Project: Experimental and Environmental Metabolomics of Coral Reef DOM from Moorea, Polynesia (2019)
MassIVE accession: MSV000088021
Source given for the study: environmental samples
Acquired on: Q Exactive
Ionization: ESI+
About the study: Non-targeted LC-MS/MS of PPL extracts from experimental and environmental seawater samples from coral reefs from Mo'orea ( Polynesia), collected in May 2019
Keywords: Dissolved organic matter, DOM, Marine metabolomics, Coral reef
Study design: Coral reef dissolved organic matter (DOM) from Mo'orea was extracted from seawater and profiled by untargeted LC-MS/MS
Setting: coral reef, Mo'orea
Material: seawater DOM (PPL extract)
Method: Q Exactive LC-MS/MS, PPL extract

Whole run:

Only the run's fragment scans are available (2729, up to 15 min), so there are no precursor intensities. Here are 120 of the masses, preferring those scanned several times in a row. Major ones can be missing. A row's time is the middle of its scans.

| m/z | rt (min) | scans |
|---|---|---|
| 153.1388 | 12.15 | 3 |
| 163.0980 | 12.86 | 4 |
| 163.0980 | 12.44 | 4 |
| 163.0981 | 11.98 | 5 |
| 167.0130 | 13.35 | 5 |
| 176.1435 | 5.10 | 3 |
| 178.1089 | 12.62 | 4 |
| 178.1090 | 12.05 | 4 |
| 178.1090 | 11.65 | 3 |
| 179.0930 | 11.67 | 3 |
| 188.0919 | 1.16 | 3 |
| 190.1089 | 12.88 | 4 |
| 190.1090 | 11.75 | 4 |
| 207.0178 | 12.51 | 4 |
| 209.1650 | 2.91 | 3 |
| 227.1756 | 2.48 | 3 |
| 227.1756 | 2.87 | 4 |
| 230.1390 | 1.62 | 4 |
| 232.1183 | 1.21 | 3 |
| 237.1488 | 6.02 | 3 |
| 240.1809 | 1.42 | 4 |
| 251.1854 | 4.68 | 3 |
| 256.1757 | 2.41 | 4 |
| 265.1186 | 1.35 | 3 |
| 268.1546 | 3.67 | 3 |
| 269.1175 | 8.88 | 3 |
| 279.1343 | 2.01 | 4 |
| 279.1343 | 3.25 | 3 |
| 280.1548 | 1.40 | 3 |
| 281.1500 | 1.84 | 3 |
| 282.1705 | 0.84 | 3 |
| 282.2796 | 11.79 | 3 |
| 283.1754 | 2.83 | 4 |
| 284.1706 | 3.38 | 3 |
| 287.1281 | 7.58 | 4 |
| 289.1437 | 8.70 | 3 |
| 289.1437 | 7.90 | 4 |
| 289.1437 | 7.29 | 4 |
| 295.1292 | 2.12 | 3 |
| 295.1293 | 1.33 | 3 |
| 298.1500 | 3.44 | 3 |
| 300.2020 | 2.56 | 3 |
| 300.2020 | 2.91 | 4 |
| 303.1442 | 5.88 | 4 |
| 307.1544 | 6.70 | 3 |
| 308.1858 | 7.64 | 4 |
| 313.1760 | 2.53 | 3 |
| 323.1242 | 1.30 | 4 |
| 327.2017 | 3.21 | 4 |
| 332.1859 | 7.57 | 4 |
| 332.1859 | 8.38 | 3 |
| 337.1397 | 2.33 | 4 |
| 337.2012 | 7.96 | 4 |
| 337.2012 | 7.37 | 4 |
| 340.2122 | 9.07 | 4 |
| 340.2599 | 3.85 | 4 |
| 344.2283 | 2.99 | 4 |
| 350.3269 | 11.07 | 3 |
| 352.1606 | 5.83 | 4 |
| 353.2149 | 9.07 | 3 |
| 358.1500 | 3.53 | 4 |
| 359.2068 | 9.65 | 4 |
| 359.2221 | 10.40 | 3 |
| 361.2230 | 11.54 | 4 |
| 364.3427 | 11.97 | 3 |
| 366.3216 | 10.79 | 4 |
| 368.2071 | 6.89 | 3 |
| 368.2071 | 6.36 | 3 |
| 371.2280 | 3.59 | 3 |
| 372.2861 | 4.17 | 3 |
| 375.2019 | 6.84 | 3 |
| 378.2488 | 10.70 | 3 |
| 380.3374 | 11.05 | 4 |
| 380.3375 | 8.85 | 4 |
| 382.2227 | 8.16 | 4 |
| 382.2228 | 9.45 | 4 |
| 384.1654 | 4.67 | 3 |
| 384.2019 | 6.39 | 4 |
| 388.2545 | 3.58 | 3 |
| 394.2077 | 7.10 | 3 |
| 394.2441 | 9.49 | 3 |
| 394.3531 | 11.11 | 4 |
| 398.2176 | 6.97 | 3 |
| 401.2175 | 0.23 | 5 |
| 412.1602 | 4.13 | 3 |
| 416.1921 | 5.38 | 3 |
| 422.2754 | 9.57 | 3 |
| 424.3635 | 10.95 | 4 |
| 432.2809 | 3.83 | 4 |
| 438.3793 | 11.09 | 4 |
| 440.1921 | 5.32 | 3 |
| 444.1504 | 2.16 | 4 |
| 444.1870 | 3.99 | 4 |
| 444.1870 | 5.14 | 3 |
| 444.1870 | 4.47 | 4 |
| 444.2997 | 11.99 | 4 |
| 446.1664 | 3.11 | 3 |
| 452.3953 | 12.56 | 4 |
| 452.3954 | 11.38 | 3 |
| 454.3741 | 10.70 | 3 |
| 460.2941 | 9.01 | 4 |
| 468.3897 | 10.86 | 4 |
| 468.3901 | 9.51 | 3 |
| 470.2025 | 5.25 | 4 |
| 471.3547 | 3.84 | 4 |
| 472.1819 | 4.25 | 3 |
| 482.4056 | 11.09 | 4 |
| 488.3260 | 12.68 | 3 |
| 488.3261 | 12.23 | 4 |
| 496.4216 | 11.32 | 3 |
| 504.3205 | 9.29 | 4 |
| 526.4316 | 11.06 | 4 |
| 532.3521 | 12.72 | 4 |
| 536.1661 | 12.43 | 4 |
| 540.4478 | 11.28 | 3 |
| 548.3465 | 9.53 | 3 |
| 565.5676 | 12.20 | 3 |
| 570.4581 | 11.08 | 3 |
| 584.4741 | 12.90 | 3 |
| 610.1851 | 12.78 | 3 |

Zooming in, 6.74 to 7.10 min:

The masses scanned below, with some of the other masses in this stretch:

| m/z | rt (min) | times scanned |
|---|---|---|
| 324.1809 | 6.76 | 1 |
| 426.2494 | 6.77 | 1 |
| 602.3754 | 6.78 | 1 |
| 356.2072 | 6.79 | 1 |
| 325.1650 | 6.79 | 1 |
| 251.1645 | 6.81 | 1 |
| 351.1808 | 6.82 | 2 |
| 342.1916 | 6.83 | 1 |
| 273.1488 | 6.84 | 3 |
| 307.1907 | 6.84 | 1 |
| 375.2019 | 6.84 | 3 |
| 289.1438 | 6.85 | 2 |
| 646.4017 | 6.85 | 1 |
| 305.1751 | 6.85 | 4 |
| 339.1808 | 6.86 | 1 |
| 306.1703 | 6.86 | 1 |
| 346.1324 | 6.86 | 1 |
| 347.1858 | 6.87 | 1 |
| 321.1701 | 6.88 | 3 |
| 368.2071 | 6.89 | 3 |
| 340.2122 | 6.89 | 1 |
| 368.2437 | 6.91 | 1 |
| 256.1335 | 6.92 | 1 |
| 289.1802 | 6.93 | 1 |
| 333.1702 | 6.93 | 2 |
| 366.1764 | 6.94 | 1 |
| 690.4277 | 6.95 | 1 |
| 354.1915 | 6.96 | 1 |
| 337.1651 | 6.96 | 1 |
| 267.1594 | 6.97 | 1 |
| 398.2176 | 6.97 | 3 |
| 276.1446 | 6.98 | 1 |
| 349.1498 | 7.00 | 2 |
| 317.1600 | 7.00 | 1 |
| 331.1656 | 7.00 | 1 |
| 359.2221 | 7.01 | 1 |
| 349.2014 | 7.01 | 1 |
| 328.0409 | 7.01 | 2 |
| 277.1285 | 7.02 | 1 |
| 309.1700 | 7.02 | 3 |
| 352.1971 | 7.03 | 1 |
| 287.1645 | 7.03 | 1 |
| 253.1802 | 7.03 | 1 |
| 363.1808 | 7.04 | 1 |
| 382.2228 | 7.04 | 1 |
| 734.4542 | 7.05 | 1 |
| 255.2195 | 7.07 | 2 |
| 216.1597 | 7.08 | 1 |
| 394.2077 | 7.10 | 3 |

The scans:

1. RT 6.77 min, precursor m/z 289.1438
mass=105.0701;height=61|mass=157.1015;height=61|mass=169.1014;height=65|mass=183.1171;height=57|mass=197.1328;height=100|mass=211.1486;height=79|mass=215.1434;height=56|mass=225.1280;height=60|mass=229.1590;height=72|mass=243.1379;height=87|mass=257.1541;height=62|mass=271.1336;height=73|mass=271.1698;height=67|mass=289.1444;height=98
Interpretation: The ion is C17H21O4+. Confidence 0.99.
Annotated peaks:
105.0701 C8H9+
157.1015 C12H13+
169.1014 C13H13+
183.1171 C14H15+
197.1328 C15H17+
211.1486 C16H19+
215.1434 C15H19O+
225.1280 C16H17O+
243.1379 C16H19O2+
271.1336 C17H19O3+
289.1444 precursor

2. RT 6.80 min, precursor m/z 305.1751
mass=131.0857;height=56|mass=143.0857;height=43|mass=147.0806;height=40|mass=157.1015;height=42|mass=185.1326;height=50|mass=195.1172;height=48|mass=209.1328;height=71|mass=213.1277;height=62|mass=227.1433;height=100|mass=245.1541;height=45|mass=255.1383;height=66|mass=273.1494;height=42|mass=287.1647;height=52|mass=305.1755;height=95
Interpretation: The ion is C18H25O4+. Confidence 1.00.
Annotated peaks:
131.0857 C10H11+
143.0857 C11H11+
147.0806 C10H11O+
157.1015 C12H13+
185.1326 C14H17+
195.1172 C15H15+
209.1328 C16H17+
213.1277 C15H17O+
227.1433 C16H19O+
245.1541 C16H21O2+
255.1383 C17H19O2+
273.1494 C17H21O3+
287.1647 C18H23O3+
305.1755 precursor

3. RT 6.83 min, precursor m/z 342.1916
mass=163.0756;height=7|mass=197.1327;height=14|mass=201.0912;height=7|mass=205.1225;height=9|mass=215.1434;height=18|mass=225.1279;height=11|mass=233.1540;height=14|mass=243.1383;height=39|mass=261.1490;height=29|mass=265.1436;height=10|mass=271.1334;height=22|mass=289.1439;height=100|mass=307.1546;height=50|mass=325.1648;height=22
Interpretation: C17H28NO6+; most likely C17H24O6 as [M+NH4]+. No structure assigned. Confidence 0.94.
Annotated peaks:
163.0756 C10H11O2+
197.1327 C15H17+
205.1225 C13H17O2+
215.1434 C15H19O+
225.1279 C16H17O+
233.1540 C15H21O2+
243.1383 C16H19O2+
261.1490 C16H21O3+
265.1436 C15H21O4+
271.1334 C17H19O3+
289.1439 C17H21O4+
307.1546 C17H23O5+
325.1648 C17H25O6+

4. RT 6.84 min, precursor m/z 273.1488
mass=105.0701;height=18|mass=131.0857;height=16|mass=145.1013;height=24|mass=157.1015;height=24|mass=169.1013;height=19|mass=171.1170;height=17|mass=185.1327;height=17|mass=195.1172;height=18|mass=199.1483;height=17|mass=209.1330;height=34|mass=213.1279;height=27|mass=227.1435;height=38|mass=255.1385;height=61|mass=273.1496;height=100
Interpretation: The ion is C17H21O3+. Confidence 0.99.
Annotated peaks:
105.0701 C8H9+
131.0857 C10H11+
145.1013 C11H13+
157.1015 C12H13+
169.1013 C13H13+
171.1170 C13H15+
185.1327 C14H17+
195.1172 C15H15+
199.1483 C15H19+
209.1330 C16H17+
213.1279 C15H17O+
227.1435 C16H19O+
255.1385 C17H19O2+
273.1496 precursor

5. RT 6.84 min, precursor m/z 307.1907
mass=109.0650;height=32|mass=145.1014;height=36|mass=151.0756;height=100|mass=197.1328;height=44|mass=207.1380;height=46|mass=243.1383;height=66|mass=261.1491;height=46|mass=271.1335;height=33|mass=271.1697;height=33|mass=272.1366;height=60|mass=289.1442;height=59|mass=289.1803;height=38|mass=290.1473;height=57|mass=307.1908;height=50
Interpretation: The ion is C18H27O4+. Confidence 0.98.
Annotated peaks:
109.0650 C7H9O+
145.1014 C11H13+
151.0756 C9H11O2+
197.1328 C15H17+
207.1380 C13H19O2+
243.1383 C16H19O2+
261.1491 C16H21O3+
271.1697 C18H23O2+
289.1803 C18H25O3+
307.1908 precursor

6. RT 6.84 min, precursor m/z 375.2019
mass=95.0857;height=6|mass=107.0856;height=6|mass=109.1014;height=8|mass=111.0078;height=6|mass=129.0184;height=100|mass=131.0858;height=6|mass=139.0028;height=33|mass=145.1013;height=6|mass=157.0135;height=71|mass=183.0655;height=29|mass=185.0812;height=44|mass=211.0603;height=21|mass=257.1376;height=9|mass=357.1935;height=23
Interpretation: C18H31O8+; most likely C18H30O8 as [M+H]+. No structure assigned. Confidence 0.94. Likely class: Carboxylic acids and derivatives.
Annotated peaks:
95.0857 C7H11+
107.0856 C8H11+
109.1014 C8H13+
111.0078 C5H3O3+
129.0184 C5H5O4+
131.0858 C10H11+
145.1013 C11H13+
157.0135 C6H5O5+
183.0655 C9H11O4+
185.0812 C9H13O4+

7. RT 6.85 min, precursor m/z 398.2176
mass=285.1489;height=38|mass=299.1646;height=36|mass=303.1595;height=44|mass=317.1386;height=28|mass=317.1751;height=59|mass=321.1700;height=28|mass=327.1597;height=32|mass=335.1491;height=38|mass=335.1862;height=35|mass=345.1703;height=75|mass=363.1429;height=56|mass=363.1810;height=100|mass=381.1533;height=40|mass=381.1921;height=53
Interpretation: C20H32NO7+; most likely C20H28O7 as [M+NH4]+. No structure assigned. Confidence 0.98.
Annotated peaks:
285.1489 C18H21O3+
299.1646 C19H23O3+
303.1595 C18H23O4+
317.1386 C18H21O5+
317.1751 C19H25O4+
321.1700 C18H25O5+
327.1597 C20H23O4+
335.1491 C18H23O6+
335.1862 C19H27O5+
345.1703 C20H25O5+
363.1810 C20H27O6+
381.1921 C20H29O7+

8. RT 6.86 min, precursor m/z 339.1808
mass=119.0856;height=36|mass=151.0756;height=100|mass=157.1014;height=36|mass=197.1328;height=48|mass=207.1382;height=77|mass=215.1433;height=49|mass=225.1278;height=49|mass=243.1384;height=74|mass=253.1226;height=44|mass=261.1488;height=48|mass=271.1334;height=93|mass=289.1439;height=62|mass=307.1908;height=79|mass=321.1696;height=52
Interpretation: The ion is C18H27O6+. Confidence 0.94.
Annotated peaks:
119.0856 C9H11+
151.0756 C9H11O2+
157.1014 C12H13+
197.1328 C15H17+
207.1382 C13H19O2+
215.1433 C15H19O+
225.1278 C16H17O+
243.1384 C16H19O2+
253.1226 C17H17O2+
261.1488 C16H21O3+
271.1334 C17H19O3+
289.1439 C17H21O4+
321.1696 C18H25O5+

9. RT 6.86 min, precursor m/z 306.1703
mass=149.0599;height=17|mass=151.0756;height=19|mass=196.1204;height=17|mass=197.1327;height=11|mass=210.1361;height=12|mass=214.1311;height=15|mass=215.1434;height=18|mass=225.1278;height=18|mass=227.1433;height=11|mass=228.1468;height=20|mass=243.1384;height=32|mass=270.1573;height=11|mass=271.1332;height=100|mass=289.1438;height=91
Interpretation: C17H24NO4+; most likely C17H20O4 as [M+NH4]+. No structure assigned. Confidence 0.91.
Annotated peaks:
149.0599 C9H9O2+
151.0756 C9H11O2+
197.1327 C15H17+
215.1434 C15H19O+
225.1278 C16H17O+
227.1433 C16H19O+
243.1384 C16H19O2+
271.1332 C17H19O3+
289.1438 C17H21O4+

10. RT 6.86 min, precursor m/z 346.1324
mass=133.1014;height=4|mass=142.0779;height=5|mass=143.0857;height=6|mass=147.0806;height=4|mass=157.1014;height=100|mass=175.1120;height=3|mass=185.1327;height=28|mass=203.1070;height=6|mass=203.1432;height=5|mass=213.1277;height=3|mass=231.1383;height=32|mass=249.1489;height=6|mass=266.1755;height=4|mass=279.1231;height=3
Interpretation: Tentative composition C15H24NO6S+. Confidence 0.57.
Annotated peaks:
143.0857 C11H11+
147.0806 C10H11O+
157.1014 C12H13+
185.1327 C14H17+
203.1070 C13H15O2+
203.1432 C14H19O+
249.1489 C15H21O3+

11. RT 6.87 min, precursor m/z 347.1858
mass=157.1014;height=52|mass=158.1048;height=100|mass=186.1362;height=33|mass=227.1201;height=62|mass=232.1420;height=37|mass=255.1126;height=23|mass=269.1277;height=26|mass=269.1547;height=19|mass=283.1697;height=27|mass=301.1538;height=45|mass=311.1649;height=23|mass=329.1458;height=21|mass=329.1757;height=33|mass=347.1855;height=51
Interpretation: The ion is C20H27O5+. Confidence 0.93.
Annotated peaks:
157.1014 C12H13+
269.1547 C18H21O2+
283.1697 C19H23O2+
311.1649 C20H23O3+
329.1757 C20H25O4+
347.1855 precursor

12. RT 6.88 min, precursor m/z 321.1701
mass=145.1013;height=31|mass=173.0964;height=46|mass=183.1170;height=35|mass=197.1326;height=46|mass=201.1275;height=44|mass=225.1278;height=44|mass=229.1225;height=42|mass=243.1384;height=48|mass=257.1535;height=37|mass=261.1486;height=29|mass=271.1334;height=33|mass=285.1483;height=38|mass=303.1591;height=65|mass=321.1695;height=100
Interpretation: The ion is C18H25O5+. Confidence 0.99.
Annotated peaks:
145.1013 C11H13+
173.0964 C12H13O+
183.1170 C14H15+
197.1326 C15H17+
201.1275 C14H17O+
225.1278 C16H17O+
229.1225 C15H17O2+
243.1384 C16H19O2+
257.1535 C17H21O2+
261.1486 C16H21O3+
271.1334 C17H19O3+
285.1483 C18H21O3+
303.1591 C18H23O4+
321.1695 precursor

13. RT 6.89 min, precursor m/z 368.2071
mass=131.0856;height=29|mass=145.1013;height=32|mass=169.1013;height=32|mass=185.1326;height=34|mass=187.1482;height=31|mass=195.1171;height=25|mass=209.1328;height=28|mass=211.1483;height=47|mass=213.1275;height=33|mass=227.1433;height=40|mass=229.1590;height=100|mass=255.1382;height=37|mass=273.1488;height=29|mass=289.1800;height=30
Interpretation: C19H30NO6+; most likely C19H26O6 as [M+NH4]+. No structure assigned. Confidence 0.98.
Annotated peaks:
131.0856 C10H11+
145.1013 C11H13+
169.1013 C13H13+
185.1326 C14H17+
187.1482 C14H19+
195.1171 C15H15+
209.1328 C16H17+
211.1483 C16H19+
227.1433 C16H19O+
229.1590 C16H21O+
255.1382 C17H19O2+
273.1488 C17H21O3+
289.1800 C18H25O3+

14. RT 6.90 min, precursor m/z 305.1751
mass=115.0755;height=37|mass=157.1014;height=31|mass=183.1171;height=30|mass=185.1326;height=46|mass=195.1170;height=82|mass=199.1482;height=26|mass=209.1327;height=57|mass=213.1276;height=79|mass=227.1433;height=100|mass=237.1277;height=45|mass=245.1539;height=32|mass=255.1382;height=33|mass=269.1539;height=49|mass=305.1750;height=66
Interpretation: The ion is C18H25O4+. Confidence 1.00.
Annotated peaks:
115.0755 C6H11O2+
157.1014 C12H13+
183.1171 C14H15+
185.1326 C14H17+
195.1170 C15H15+
199.1482 C15H19+
209.1327 C16H17+
213.1276 C15H17O+
227.1433 C16H19O+
237.1277 C17H17O+
245.1539 C16H21O2+
255.1382 C17H19O2+
269.1539 C18H21O2+
305.1750 precursor

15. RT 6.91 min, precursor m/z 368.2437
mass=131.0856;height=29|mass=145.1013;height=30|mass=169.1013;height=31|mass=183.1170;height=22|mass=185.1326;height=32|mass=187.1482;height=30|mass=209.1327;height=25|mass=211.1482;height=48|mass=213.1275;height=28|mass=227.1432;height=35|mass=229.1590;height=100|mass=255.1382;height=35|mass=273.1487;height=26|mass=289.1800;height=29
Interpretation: Tentative composition C20H34NO5+. A better scan would help confirm this. Confidence 0.87.
Annotated peaks:
131.0856 C10H11+
145.1013 C11H13+
169.1013 C13H13+
183.1170 C14H15+
185.1326 C14H17+
187.1482 C14H19+
255.1382 C17H19O2+
273.1487 C17H21O3+
289.1800 C18H25O3+

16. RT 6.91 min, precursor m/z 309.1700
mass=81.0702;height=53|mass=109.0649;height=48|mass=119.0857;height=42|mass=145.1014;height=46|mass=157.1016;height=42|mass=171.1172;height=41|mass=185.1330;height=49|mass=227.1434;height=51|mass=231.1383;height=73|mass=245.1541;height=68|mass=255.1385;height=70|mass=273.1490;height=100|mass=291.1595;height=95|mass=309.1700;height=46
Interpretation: C17H25O5+; most likely C17H24O5 as [M+H]+. No structure assigned. Confidence 0.82.
Annotated peaks:
81.0702 C6H9+
109.0649 C7H9O+
119.0857 C9H11+
145.1014 C11H13+
157.1016 C12H13+
171.1172 C13H15+
185.1330 C14H17+
227.1434 C16H19O+
231.1383 C15H19O2+
245.1541 C16H21O2+
255.1385 C17H19O2+
273.1490 C17H21O3+
291.1595 C17H23O4+
309.1700 precursor

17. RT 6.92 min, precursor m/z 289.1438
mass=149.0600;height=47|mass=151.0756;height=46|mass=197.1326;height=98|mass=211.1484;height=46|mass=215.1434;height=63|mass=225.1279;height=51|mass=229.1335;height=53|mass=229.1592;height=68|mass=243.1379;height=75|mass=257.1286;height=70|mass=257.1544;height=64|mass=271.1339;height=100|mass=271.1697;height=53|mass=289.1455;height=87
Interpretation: Appears at about the same time as scan 3, and together they fit one molecule, C17H24O6, as [M+NH4]+ there and [M+H-2H2O]+ here. So this ion is probably C17H21O4+.
Annotated peaks:
149.0600 C9H9O2+
151.0756 C9H11O2+
197.1326 C15H17+
211.1484 C16H19+
215.1434 C15H19O+
225.1279 C16H17O+
243.1379 C16H19O2+
271.1339 C17H19O3+
289.1455 precursor

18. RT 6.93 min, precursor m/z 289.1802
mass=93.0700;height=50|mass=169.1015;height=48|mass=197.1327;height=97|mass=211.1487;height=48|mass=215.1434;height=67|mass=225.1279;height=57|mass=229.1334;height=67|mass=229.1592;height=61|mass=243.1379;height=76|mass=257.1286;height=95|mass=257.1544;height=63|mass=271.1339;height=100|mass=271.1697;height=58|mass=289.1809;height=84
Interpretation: The ion is C18H25O3+. Confidence 1.00.
Annotated peaks:
93.0700 C7H9+
169.1015 C13H13+
197.1327 C15H17+
211.1487 C16H19+
215.1434 C15H19O+
225.1279 C16H17O+
229.1592 C16H21O+
243.1379 C16H19O2+
257.1544 C17H21O2+
271.1697 C18H23O2+
289.1809 precursor

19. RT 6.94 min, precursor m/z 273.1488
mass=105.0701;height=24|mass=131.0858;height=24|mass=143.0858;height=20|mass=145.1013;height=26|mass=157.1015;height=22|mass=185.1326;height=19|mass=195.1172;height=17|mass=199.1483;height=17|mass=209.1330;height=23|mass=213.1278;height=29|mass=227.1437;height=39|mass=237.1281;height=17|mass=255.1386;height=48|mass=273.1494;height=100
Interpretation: The ion is C17H21O3+. Confidence 0.99.
Annotated peaks:
105.0701 C8H9+
131.0858 C10H11+
143.0858 C11H11+
145.1013 C11H13+
157.1015 C12H13+
185.1326 C14H17+
195.1172 C15H15+
199.1483 C15H19+
209.1330 C16H17+
213.1278 C15H17O+
227.1437 C16H19O+
237.1281 C17H17O+
255.1386 C17H19O2+
273.1494 precursor

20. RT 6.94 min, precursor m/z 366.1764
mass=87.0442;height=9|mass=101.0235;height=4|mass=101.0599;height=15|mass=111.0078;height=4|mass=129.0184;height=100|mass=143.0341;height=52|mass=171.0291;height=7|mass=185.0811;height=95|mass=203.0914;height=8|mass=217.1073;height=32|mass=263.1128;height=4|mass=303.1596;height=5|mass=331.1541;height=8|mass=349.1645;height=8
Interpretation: C15H28NO9+; most likely C15H24O9 as [M+NH4]+. No structure assigned. Confidence 0.98. Likely class: Carboxylic acids and derivatives.
Annotated peaks:
87.0442 C4H7O2+
101.0235 C4H5O3+
101.0599 C5H9O2+
111.0078 C5H3O3+
129.0184 C5H5O4+
143.0341 C6H7O4+
171.0291 C7H7O5+
185.0811 C9H13O4+
203.0914 C9H15O5+
217.1073 C10H17O5+
263.1128 C11H19O7+

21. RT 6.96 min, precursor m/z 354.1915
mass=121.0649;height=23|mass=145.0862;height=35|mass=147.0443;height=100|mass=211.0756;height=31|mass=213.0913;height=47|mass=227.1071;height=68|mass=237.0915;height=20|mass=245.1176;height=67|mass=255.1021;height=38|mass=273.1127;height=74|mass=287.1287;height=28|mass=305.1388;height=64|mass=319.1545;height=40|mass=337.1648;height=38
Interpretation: C18H28NO6+; most likely C18H24O6 as [M+NH4]+. No structure assigned. Confidence 0.98.
Annotated peaks:
121.0649 C8H9O+
145.0862 C7H13O3+
147.0443 C9H7O2+
227.1071 C15H15O2+
237.0915 C16H13O2+
245.1176 C15H17O3+
255.1021 C16H15O3+
273.1127 C16H17O4+
287.1287 C17H19O4+
305.1388 C17H21O5+
319.1545 C18H23O5+
337.1648 C18H25O6+

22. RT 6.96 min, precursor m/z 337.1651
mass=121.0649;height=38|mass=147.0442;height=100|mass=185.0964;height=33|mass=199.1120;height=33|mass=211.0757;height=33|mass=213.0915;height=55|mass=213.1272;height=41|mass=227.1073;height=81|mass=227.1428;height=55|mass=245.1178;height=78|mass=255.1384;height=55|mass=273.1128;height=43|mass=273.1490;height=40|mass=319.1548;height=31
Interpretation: Appears at about the same time as scan 21, and the two masses fit one molecule, C18H24O6, as [M+NH4]+ there and [M+H]+ here. The ion is then C18H25O6+.
Annotated peaks:
121.0649 C8H9O+
147.0442 C9H7O2+
185.0964 C13H13O+
199.1120 C14H15O+
213.1272 C15H17O+
227.1073 C15H15O2+
227.1428 C16H19O+
245.1178 C15H17O3+
255.1384 C17H19O2+
273.1128 C16H17O4+
273.1490 C17H21O3+
319.1548 C18H23O5+

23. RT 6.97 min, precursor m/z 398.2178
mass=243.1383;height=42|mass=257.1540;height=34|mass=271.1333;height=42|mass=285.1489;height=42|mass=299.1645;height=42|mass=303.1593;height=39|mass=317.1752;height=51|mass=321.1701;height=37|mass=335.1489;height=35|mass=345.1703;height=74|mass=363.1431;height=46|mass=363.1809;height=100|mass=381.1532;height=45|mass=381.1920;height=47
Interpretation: C20H32NO7+; most likely C20H28O7 as [M+NH4]+. No structure assigned. Confidence 0.96.
Annotated peaks:
257.1540 C17H21O2+
271.1333 C17H19O3+
285.1489 C18H21O3+
299.1645 C19H23O3+
303.1593 C18H23O4+
317.1752 C19H25O4+
321.1701 C18H25O5+
335.1489 C18H23O6+
345.1703 C20H25O5+
363.1809 C20H27O6+
381.1920 C20H29O7+

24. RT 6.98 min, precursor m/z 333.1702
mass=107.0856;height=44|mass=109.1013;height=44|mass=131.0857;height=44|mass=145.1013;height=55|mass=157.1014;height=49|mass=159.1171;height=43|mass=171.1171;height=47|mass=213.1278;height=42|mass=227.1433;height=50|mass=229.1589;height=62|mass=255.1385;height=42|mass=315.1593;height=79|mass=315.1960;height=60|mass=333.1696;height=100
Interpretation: Comes out with scan 13, and the two masses fit one molecule, C19H26O6, as [M+NH4]+ there and [M+H-H2O]+ here. That would make the ion C19H25O5+.
Annotated peaks:
107.0856 C8H11+
109.1013 C8H13+
131.0857 C10H11+
145.1013 C11H13+
157.1014 C12H13+
159.1171 C12H15+
171.1171 C13H15+
213.1278 C15H17O+
227.1433 C16H19O+
229.1589 C16H21O+
255.1385 C17H19O2+
315.1593 C19H23O4+
333.1696 precursor

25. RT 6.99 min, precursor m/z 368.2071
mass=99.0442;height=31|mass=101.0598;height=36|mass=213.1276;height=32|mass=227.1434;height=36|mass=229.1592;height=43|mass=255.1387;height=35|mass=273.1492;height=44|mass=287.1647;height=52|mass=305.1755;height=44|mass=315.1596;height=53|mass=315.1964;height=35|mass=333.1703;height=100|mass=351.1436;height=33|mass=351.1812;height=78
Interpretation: The ion is C19H30NO6+. Confidence 1.00.
Annotated peaks:
99.0442 C5H7O2+
101.0598 C5H9O2+
227.1434 C16H19O+
229.1592 C16H21O+
255.1387 C17H19O2+
273.1492 C17H21O3+
287.1647 C18H23O3+
305.1755 C18H25O4+
315.1596 C19H23O4+
333.1703 C19H25O5+
351.1812 C19H27O6+

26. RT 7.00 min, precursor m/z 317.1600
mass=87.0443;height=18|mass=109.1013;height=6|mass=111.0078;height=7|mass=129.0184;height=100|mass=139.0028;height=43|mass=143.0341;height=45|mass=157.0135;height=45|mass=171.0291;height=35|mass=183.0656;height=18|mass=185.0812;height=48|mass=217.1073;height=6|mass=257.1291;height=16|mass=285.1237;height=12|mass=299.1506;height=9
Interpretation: The ion is C15H25O7+. Confidence 0.91.
Annotated peaks:
87.0443 C4H7O2+
109.1013 C8H13+
111.0078 C5H3O3+
129.0184 C5H5O4+
143.0341 C6H7O4+
157.0135 C6H5O5+
171.0291 C7H7O5+
183.0656 C9H11O4+
185.0812 C9H13O4+
217.1073 C10H17O5+

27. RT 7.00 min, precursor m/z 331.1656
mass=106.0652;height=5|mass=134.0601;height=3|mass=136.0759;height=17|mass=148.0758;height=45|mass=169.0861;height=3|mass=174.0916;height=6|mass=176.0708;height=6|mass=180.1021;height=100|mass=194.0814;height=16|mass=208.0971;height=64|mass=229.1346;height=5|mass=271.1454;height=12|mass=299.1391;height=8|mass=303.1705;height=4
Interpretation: The ion is C18H23N2O4+. Confidence 1.00.
Annotated peaks:
106.0652 C7H8N+
136.0759 C8H10NO+
148.0758 C9H10NO+
174.0916 C11H12NO+
176.0708 C10H10NO2+
180.1021 C10H14NO2+
194.0814 C10H12NO3+
208.0971 C11H14NO3+
229.1346 C14H17N2O+
271.1454 C16H19N2O2+
299.1391 C17H19N2O3+

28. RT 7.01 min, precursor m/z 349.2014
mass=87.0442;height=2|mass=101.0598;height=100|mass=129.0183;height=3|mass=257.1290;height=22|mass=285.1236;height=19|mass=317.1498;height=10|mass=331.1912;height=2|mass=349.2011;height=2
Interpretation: Tentative composition C20H29O5+. Confidence 0.74.
Ranked candidates for C20H28O5 [M+H]+:
C=CCC1OC(CC2COC(C)(C)O2)C(OCc2ccccc2)C1O 9%
CC=C(C)C(=O)OC1CCC2(C)C3=C(COC3=O)C(O)CC2C1(C)C 9%
none of these 82%
Annotated peaks:
101.0598 C5H9O2+
349.2011 precursor

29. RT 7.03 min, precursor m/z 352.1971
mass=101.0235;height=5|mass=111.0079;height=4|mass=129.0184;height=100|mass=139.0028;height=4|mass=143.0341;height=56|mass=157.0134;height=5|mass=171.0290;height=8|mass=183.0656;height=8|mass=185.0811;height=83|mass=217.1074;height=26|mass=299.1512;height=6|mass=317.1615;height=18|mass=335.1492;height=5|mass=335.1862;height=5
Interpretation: C15H30NO8+; most likely C15H26O8 as [M+NH4]+. No structure assigned. Confidence 1.00. Likely class: Carboxylic acids and derivatives.
Annotated peaks:
101.0235 C4H5O3+
111.0079 C5H3O3+
129.0184 C5H5O4+
143.0341 C6H7O4+
157.0134 C6H5O5+
171.0290 C7H7O5+
183.0656 C9H11O4+
185.0811 C9H13O4+
217.1074 C10H17O5+

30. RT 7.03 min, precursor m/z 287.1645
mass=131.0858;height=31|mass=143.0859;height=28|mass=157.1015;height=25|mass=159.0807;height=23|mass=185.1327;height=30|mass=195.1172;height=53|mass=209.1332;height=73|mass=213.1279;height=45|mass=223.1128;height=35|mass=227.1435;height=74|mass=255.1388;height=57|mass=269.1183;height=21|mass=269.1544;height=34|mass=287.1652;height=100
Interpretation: The ion is C18H23O3+. Confidence 1.00.
Annotated peaks:
131.0858 C10H11+
143.0859 C11H11+
157.1015 C12H13+
159.0807 C11H11O+
185.1327 C14H17+
195.1172 C15H15+
209.1332 C16H17+
213.1279 C15H17O+
223.1128 C16H15O+
227.1435 C16H19O+
255.1388 C17H19O2+
269.1544 C18H21O2+
287.1652 precursor

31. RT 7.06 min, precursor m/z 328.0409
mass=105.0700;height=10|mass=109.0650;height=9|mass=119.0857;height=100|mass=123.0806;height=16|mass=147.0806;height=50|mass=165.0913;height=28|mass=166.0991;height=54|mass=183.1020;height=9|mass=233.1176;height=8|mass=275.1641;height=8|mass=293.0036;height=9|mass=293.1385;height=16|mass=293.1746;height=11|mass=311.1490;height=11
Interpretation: By mass alone: 123.0806 C8H11O+, 119.0857 C9H11+, 109.0650 C7H9O+, 105.0700 C8H9+. Ranked ion formulas (unconfirmed): C14H15ClNO4S+, score 0.38. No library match.

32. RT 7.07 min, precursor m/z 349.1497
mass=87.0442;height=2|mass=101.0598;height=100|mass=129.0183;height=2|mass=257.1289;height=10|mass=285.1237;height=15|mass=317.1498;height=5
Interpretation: Appears at about the same time as scan 20, and together they fit one molecule, C15H24O9, as [M+NH4]+ there and [M+H]+ here. So this ion is probably C15H25O9+.
Annotated peaks:
101.0598 C5H9O2+

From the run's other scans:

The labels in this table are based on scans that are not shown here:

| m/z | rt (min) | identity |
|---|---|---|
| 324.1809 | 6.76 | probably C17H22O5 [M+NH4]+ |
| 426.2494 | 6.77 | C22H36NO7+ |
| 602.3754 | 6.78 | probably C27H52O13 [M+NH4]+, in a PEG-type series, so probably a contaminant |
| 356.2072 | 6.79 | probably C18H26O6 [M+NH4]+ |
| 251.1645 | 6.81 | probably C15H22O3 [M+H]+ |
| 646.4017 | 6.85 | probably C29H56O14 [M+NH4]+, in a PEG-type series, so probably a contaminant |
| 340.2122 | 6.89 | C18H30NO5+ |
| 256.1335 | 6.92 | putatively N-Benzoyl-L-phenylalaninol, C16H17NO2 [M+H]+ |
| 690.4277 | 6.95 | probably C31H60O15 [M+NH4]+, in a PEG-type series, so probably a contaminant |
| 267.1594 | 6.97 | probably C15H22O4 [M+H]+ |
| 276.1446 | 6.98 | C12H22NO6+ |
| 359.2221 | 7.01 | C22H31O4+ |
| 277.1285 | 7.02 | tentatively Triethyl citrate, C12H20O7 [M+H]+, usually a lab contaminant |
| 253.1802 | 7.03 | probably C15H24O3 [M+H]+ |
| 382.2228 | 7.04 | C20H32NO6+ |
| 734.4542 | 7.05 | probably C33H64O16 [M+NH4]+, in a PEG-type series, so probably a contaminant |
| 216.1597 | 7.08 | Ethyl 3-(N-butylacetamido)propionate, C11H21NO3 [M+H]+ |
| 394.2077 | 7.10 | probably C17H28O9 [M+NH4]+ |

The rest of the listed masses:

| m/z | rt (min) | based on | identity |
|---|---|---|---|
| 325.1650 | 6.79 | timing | probably [M+H]+ of the molecule that gives 342.1916 (C17H24O6) |
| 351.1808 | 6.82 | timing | probably [M+H]+ of the molecule that gives 368.2071 (C19H26O6) |
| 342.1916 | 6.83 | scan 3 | probably C17H24O6 [M+NH4]+ |
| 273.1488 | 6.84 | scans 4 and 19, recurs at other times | C17H21O3+ (perhaps background, or a peak's tail) |
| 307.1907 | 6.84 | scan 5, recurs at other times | C18H27O4+ (perhaps background, or a peak's tail) |
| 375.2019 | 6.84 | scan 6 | probably C18H30O8 [M+H]+ |
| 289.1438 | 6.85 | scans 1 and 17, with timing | probably [M+H-2H2O]+ of the molecule that gives 342.1916 (C17H24O6) |
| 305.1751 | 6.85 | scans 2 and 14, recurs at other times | C18H25O4+ (perhaps background, or a peak's tail) |
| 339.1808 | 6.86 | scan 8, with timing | probably [M+H]+ of the molecule that gives 356.2072 (C18H26O6) |
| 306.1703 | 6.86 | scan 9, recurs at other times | probably C17H20O4 [M+NH4]+ (perhaps background, or a peak's tail) |
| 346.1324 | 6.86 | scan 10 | tentatively C15H24NO6S+ |
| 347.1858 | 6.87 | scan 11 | C20H27O5+ |
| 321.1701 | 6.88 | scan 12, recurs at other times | C18H25O5+ (perhaps background, or a peak's tail) |
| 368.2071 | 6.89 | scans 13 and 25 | probably C19H26O6 [M+NH4]+ |
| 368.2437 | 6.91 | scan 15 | tentatively C20H34NO5+ |
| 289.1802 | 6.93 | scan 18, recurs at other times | C18H25O3+ (perhaps background, or a peak's tail) |
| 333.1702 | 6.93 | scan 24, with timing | probably [M+H-H2O]+ of the molecule that gives 368.2071 (C19H26O6) |
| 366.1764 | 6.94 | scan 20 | probably C15H24O9 [M+NH4]+ |
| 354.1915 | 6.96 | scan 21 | probably C18H24O6 [M+NH4]+ |
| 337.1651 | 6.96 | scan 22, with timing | probably [M+H]+ of the molecule that gives 354.1915 (C18H24O6) |
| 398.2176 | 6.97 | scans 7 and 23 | probably C20H28O7 [M+NH4]+ |
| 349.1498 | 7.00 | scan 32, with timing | probably [M+H]+ of the molecule that gives 366.1764 (C15H24O9) |
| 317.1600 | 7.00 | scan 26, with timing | probably [M+H-H2O]+ of the molecule that gives 352.1971 (C15H26O8) |
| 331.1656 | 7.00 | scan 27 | C18H23N2O4+ |
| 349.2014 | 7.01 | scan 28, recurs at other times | tentatively C20H29O5+ (perhaps background, or a peak's tail) |
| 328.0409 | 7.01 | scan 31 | unassigned |
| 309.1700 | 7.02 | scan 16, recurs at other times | probably C17H24O5 [M+H]+ (perhaps background, or a peak's tail) |
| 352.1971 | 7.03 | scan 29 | probably C15H26O8 [M+NH4]+ |
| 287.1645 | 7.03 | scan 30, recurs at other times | C18H23O3+ (perhaps background, or a peak's tail) |
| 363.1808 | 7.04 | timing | probably [M+H-H2O]+ of the molecule that gives 398.2176 (C20H28O7) |
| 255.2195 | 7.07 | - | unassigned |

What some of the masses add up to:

- At 6.79 min, 2 masses probably come from one molecule, C18H26O6: 356.2072 [M+NH4]+ and 339.1808 [M+H]+.
- At 6.83 min, 3 masses probably come from one molecule, C17H24O6: 342.1916 [M+NH4]+, 325.1650 [M+H]+ and 289.1438 [M+H-2H2O]+.
- At 6.89 min, 3 masses probably come from one molecule, C19H26O6: 368.2071 [M+NH4]+, 351.1808 [M+H]+ and 333.1702 [M+H-H2O]+.
- At 6.94 min, 2 masses probably come from one molecule, C15H24O9: 366.1764 [M+NH4]+ and 349.1498 [M+H]+.
- At 6.96 min, 2 masses probably come from one molecule, C18H24O6: 354.1915 [M+NH4]+ and 337.1651 [M+H]+.
- At 6.97 min, 2 masses probably come from one molecule, C20H28O7: 398.2176 [M+NH4]+ and 363.1808 [M+H-H2O]+.
- At 7.03 min, 2 masses probably come from one molecule, C15H26O8: 352.1971 [M+NH4]+ and 317.1600 [M+H-H2O]+.